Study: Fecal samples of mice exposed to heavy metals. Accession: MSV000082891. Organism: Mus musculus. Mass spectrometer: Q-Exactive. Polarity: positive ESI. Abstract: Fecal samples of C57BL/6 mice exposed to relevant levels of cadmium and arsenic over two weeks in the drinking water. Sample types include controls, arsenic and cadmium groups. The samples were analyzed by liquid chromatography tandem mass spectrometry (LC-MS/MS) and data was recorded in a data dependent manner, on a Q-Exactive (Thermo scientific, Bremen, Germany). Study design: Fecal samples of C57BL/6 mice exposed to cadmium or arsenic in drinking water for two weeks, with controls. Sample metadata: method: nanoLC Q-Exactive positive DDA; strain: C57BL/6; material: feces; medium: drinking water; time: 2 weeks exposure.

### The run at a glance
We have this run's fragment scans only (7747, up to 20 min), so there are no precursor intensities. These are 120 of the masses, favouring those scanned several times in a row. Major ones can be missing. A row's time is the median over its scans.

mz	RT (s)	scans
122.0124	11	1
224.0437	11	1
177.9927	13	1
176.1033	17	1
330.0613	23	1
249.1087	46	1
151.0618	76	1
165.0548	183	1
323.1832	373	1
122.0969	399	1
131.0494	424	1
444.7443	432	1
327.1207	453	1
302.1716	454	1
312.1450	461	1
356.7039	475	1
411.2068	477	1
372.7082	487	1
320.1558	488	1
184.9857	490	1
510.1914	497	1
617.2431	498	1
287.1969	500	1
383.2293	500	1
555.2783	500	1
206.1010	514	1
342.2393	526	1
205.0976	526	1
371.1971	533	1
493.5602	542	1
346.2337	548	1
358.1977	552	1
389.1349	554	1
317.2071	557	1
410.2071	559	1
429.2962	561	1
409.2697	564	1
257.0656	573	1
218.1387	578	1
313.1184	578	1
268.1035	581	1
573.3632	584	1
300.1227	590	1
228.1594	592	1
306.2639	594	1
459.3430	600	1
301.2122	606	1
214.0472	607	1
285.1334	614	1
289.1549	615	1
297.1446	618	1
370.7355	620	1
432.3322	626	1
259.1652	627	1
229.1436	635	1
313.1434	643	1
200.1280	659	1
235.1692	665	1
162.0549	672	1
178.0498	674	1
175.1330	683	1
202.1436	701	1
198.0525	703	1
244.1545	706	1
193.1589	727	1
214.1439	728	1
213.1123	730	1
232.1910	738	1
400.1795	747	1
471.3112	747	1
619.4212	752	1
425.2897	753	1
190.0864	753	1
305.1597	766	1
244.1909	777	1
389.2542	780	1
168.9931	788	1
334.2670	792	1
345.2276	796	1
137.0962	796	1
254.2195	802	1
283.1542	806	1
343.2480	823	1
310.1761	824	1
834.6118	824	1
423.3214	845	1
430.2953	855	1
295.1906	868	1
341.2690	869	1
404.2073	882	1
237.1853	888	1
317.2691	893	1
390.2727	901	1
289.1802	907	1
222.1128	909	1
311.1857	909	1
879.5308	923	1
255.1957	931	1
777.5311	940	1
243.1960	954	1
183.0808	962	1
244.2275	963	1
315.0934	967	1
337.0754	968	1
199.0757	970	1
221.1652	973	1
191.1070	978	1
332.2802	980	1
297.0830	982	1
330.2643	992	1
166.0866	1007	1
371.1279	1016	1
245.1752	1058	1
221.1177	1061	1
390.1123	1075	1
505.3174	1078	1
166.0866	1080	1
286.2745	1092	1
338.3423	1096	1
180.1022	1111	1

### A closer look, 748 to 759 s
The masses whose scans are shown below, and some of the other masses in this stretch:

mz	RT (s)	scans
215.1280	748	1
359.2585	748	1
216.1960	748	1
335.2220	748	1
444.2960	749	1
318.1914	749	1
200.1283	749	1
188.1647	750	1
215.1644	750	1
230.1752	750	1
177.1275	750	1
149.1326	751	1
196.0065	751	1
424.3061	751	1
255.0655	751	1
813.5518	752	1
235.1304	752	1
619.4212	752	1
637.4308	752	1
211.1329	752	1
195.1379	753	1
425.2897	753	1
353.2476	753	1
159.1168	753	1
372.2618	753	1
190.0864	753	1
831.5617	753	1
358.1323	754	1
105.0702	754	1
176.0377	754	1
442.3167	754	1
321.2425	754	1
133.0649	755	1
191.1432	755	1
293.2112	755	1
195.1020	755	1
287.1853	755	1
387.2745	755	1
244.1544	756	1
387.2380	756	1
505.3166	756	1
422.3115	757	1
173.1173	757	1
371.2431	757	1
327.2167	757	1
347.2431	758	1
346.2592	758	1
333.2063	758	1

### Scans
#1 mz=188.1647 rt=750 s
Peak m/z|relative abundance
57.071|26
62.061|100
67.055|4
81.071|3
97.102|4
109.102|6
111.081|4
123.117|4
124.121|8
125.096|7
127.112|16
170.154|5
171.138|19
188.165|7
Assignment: Peaks explained: 171.138 C10H19O2+, 62.061 C2H8NO+, 57.071 C4H9+. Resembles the [M+H]+ spectrum of N-lauroylethanolamine (CCCCCCCCCCCC(=O)NCCO, m/z 244.2271); the precursor differs by -C4H8. Likely C10H21NO2, observed as [M+H]+. The link is tentative.

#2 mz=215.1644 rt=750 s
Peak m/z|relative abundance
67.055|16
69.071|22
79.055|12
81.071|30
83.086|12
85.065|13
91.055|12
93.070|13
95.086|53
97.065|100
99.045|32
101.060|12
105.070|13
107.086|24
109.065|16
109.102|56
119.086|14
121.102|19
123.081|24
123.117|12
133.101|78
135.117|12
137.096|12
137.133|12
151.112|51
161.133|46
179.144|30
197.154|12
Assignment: Assigned ions: 133.101 C10H13+, 109.102 C8H13+, 97.065 C6H9O+, 95.086 C7H11+. Ion C12H23O3+, likely [M+H]+ of C12H22O3; structure open.

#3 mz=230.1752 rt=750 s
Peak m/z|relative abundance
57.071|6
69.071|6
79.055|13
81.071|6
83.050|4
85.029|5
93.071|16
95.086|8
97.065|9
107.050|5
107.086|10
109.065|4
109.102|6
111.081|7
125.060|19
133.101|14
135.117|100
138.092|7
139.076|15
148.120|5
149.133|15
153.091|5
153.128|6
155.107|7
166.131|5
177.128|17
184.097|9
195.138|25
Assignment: Fragment formulas: 195.138 C12H19O2+, 135.117 C10H15+, 125.060 C7H9O2+. Ion C12H24NO3+, likely [M+NH4]+ of C12H20O3; structure open.
Candidates for C12H20O3 [M+NH4]+, with the chance of each:
- 0.33 Dihydrojasmonic Acid, CCCCCC1C(=O)CCC1CC(=O)O
- 0.67 none of these

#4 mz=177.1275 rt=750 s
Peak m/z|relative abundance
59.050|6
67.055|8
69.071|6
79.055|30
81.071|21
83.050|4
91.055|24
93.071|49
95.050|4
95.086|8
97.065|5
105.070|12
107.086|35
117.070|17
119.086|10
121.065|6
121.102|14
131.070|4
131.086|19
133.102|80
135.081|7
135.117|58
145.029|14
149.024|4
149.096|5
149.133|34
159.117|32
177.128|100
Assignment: Appears at about the same time as scan 3, and the two masses fit one molecule, C12H20O3, as [M+NH4]+ there and [M+H-2H2O]+ here. So this ion is probably C12H17O+.

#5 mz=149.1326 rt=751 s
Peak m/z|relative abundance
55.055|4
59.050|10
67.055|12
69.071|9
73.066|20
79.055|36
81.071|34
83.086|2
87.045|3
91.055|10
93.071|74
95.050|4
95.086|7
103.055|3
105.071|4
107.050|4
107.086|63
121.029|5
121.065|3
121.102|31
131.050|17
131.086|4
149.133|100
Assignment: Fragment formulas: 121.102 C9H13+, 107.086 C8H11+, 93.071 C7H9+, 81.071 C6H9+, 79.055 C6H7+, 67.055 C5H7+. The ion is C11H17+.

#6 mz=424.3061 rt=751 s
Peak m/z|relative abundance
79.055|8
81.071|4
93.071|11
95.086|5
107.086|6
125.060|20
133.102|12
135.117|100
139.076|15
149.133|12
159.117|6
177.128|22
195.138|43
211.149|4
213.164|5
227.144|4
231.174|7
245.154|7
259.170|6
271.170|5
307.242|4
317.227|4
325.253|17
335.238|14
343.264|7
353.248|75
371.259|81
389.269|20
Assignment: Fragments: 371.259 C24H35O3+, 353.248 C24H33O2+, 195.138 C12H19O2+, 135.117 C10H15+. The ion is C24H42NO5+.

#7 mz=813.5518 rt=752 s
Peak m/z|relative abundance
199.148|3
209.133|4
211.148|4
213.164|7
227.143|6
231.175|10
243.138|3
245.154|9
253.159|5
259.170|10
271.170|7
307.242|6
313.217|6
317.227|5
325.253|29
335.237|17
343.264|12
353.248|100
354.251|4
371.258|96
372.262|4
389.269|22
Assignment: Fragment formulas: 389.269 C24H37O4+, 371.258 C24H35O3+, 353.248 C24H33O2+, 343.264 C23H35O2+, 335.237 C24H31O+, 325.253 C23H33O+. The ion is C48H77O10+. Likely class: Steroids and steroid derivatives.

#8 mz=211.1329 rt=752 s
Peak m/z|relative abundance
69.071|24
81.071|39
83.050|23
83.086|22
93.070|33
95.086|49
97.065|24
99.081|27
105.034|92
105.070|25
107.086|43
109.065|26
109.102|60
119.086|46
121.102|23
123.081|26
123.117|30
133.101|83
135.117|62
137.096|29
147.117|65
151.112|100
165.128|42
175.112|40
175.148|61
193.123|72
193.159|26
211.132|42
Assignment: Assigned product ions: 193.123 C12H17O2+, 151.112 C10H15O+, 147.117 C11H15+, 135.117 C10H15+, 133.101 C10H13+, 105.034 C7H5O+. The ion is C12H19O3+.

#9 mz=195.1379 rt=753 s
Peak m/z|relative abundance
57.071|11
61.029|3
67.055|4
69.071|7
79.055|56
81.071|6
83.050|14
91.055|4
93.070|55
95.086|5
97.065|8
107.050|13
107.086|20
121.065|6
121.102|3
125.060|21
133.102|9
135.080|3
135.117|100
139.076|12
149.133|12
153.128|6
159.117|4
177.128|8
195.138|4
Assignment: Assigned ions: 135.117 C10H15+, 79.055 C6H7+. The ion is C12H19O2+.

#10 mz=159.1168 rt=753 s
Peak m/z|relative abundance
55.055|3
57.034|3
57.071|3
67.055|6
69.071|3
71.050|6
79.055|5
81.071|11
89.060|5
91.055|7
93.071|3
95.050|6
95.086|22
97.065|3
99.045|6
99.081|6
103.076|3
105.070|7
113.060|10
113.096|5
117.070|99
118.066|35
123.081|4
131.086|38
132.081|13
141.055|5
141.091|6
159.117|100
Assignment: Assigned product ions: 131.086 C10H11+, 117.070 C9H9+, 95.086 C7H11+, 81.071 C6H9+. The ion is C12H15+. May be an in-source fragment.

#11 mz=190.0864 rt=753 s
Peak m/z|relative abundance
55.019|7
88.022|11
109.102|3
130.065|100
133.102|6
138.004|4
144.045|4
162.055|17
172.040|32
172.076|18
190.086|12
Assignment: Fragments: 172.076 C11H10NO+, 162.055 C9H8NO2+, 130.065 C9H8N+. Ion C11H12NO2+, likely [M+H]+ of C11H11NO2; structure open. Likely class: Indoles and derivatives.
Candidates for C11H11NO2 [M+H]+, with the chance of each:
- 0.35 Indole-3-propionic acid, O=C(O)CCc1c[nH]c2ccccc12
- 0.65 none of these

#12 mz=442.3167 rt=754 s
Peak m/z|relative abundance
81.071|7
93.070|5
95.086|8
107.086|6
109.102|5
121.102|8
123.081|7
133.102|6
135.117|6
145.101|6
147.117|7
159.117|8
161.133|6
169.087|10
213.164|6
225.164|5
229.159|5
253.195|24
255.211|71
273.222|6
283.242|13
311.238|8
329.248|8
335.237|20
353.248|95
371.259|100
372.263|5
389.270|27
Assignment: Fragment formulas: 389.270 C24H37O4+, 371.259 C24H35O3+, 353.248 C24H33O2+. Ion C24H44NO6+, likely [M+NH4]+ of C24H40O6; structure open. Likely class: Steroids and steroid derivatives.

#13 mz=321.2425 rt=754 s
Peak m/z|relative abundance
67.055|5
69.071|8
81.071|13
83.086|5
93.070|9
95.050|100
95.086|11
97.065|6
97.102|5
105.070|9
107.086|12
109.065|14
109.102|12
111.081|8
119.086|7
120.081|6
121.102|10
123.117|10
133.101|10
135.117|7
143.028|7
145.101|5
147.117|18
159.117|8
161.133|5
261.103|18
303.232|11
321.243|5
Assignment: Assigned product ions: 147.117 C11H15+, 95.050 C6H7O+. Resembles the [M+H]+ spectrum of FA 18:3 methyl ester (m/z 293.2475); the precursor differs by +CO. So [M+H]+ of C20H32O3. The formula is firmer than the structure.

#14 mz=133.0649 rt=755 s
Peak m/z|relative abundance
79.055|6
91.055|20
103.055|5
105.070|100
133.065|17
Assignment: Assigned product ions: 105.070 C8H9+, 91.055 C7H7+. The ion is C9H9O+.

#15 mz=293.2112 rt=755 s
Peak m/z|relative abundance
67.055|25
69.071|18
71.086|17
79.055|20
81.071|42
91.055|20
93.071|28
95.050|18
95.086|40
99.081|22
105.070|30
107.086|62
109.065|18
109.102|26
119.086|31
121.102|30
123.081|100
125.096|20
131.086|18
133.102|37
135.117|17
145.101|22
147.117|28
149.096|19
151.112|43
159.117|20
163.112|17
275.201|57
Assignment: Fragments: 275.201 C18H27O2+, 151.112 C10H15O+, 123.081 C8H11O+, 107.086 C8H11+, 95.086 C7H11+, 81.071 C6H9+. The ion is C18H29O3+. Likely class: Fatty Acyls.

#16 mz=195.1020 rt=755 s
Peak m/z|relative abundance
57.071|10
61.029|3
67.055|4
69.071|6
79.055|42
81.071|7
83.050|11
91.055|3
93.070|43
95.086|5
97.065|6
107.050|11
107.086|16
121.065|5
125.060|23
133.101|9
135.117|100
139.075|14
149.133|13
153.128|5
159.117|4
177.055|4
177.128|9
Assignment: Assigned ions: 139.075 C8H11O2+, 125.060 C7H9O2+, 107.086 C8H11+, 107.050 C7H7O+, 93.070 C7H9+, 79.055 C6H7+. The ion is C11H15O3+.

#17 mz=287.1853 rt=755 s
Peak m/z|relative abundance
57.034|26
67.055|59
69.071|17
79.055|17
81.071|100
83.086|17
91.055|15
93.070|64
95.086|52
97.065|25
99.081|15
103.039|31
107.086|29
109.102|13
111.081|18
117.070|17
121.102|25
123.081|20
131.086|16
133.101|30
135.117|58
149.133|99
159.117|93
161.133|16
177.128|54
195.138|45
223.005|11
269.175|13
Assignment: Assigned ions: 159.117 C12H15+, 149.133 C11H17+, 135.117 C10H15+, 93.070 C7H9+, 81.071 C6H9+, 67.055 C5H7+. The ion is C15H27O5+.

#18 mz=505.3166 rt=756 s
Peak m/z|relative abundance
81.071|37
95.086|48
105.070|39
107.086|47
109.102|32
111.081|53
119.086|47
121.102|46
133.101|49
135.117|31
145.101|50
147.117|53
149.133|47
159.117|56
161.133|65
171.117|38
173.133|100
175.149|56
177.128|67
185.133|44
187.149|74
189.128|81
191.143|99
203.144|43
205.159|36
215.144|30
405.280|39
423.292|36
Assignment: Assigned ions: 191.143 C13H19O+, 189.128 C13H17O+, 187.149 C14H19+, 177.128 C12H17O+, 173.133 C13H17+, 161.133 C12H17+. Ion C29H45O7+, likely [M+H]+ of C29H44O7; structure open.

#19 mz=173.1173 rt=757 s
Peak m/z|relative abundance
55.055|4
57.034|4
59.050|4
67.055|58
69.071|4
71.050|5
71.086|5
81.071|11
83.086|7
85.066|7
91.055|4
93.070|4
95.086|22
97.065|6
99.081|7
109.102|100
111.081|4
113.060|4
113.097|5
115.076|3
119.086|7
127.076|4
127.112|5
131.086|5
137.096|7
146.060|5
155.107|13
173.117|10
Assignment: Peaks explained: 155.107 C9H15O2+, 109.102 C8H13+, 95.086 C7H11+, 83.086 C6H11+, 81.071 C6H9+, 67.055 C5H7+. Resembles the [M+H]+ spectrum of FA 9:2 (m/z 155.1067); the precursor differs by +H2O. Ion formula C9H17O3+. Most simply water added: a hydrated form, or a less dehydrated ion of the same compound, position undetermined. Treat the relationship as a lead only.

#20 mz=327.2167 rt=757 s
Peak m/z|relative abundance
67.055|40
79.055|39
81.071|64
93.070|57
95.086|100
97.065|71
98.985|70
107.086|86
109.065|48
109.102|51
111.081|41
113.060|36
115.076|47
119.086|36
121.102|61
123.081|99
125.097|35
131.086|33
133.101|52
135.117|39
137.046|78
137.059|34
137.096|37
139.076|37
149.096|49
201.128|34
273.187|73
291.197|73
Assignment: Fragment formulas: 123.081 C8H11O+, 95.086 C7H11+. Ion C18H31O5+, likely [M+H]+ of C18H30O5; structure open.

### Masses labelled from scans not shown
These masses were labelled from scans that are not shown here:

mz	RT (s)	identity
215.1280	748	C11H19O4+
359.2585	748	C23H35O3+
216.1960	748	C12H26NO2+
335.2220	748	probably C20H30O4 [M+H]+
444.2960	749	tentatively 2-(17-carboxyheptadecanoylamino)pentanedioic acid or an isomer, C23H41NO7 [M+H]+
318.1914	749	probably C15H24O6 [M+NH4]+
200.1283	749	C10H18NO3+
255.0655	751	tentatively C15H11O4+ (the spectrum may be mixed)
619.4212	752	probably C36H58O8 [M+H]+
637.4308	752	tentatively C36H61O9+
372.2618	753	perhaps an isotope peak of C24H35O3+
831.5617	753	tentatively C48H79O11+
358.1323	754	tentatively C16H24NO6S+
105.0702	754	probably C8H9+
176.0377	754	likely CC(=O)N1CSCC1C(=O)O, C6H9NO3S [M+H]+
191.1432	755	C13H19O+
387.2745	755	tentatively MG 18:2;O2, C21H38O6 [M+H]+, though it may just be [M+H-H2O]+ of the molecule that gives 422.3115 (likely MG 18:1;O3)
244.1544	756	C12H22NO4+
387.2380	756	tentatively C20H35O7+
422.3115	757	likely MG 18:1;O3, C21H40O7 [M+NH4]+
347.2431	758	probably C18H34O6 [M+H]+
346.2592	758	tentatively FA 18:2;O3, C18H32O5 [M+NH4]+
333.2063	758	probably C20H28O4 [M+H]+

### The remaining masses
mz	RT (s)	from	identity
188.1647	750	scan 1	probably C10H21NO2 [M+H]+
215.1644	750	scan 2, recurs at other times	probably C12H22O3 [M+H]+ (perhaps background, or a peak's tail)
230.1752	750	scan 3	probably C12H20O3 [M+NH4]+
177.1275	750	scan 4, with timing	probably [M+H-2H2O]+ of the molecule that gives 230.1752 (C12H20O3)
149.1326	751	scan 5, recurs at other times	C11H17+ (perhaps background, or a peak's tail)
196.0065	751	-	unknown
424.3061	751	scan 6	C24H42NO5+
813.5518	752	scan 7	C48H77O10+
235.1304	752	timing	probably [M+Na]+ of the molecule that gives 230.1752 (C12H20O3)
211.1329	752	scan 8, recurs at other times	C12H19O3+ (perhaps background, or a peak's tail)
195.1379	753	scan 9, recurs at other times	C12H19O2+ (perhaps background, or a peak's tail)
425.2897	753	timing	probably [2M+H]+ of the molecule that gives 230.1752 (C12H20O3)
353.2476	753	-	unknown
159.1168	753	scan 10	C12H15+
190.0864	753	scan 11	probably C11H11NO2 [M+H]+
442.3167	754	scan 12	probably C24H40O6 [M+NH4]+
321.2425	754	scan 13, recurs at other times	probably C20H32O3 [M+H]+ (perhaps background, or a peak's tail)
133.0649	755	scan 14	C9H9O+
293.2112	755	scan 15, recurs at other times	C18H29O3+ (perhaps background, or a peak's tail)
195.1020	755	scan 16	C11H15O3+
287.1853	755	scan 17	C15H27O5+
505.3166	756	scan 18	probably C29H44O7 [M+H]+
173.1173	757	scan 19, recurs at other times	C9H17O3+ (perhaps background, or a peak's tail)
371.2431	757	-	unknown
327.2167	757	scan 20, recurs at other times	probably C18H30O5 [M+H]+ (perhaps background, or a peak's tail)

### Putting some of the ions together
- At 750 s, 4 masses probably come from one molecule, C12H20O3: 230.1752 [M+NH4]+, 235.1304 [M+Na]+, 177.1275 [M+H-2H2O]+ and 425.2897 [2M+H]+.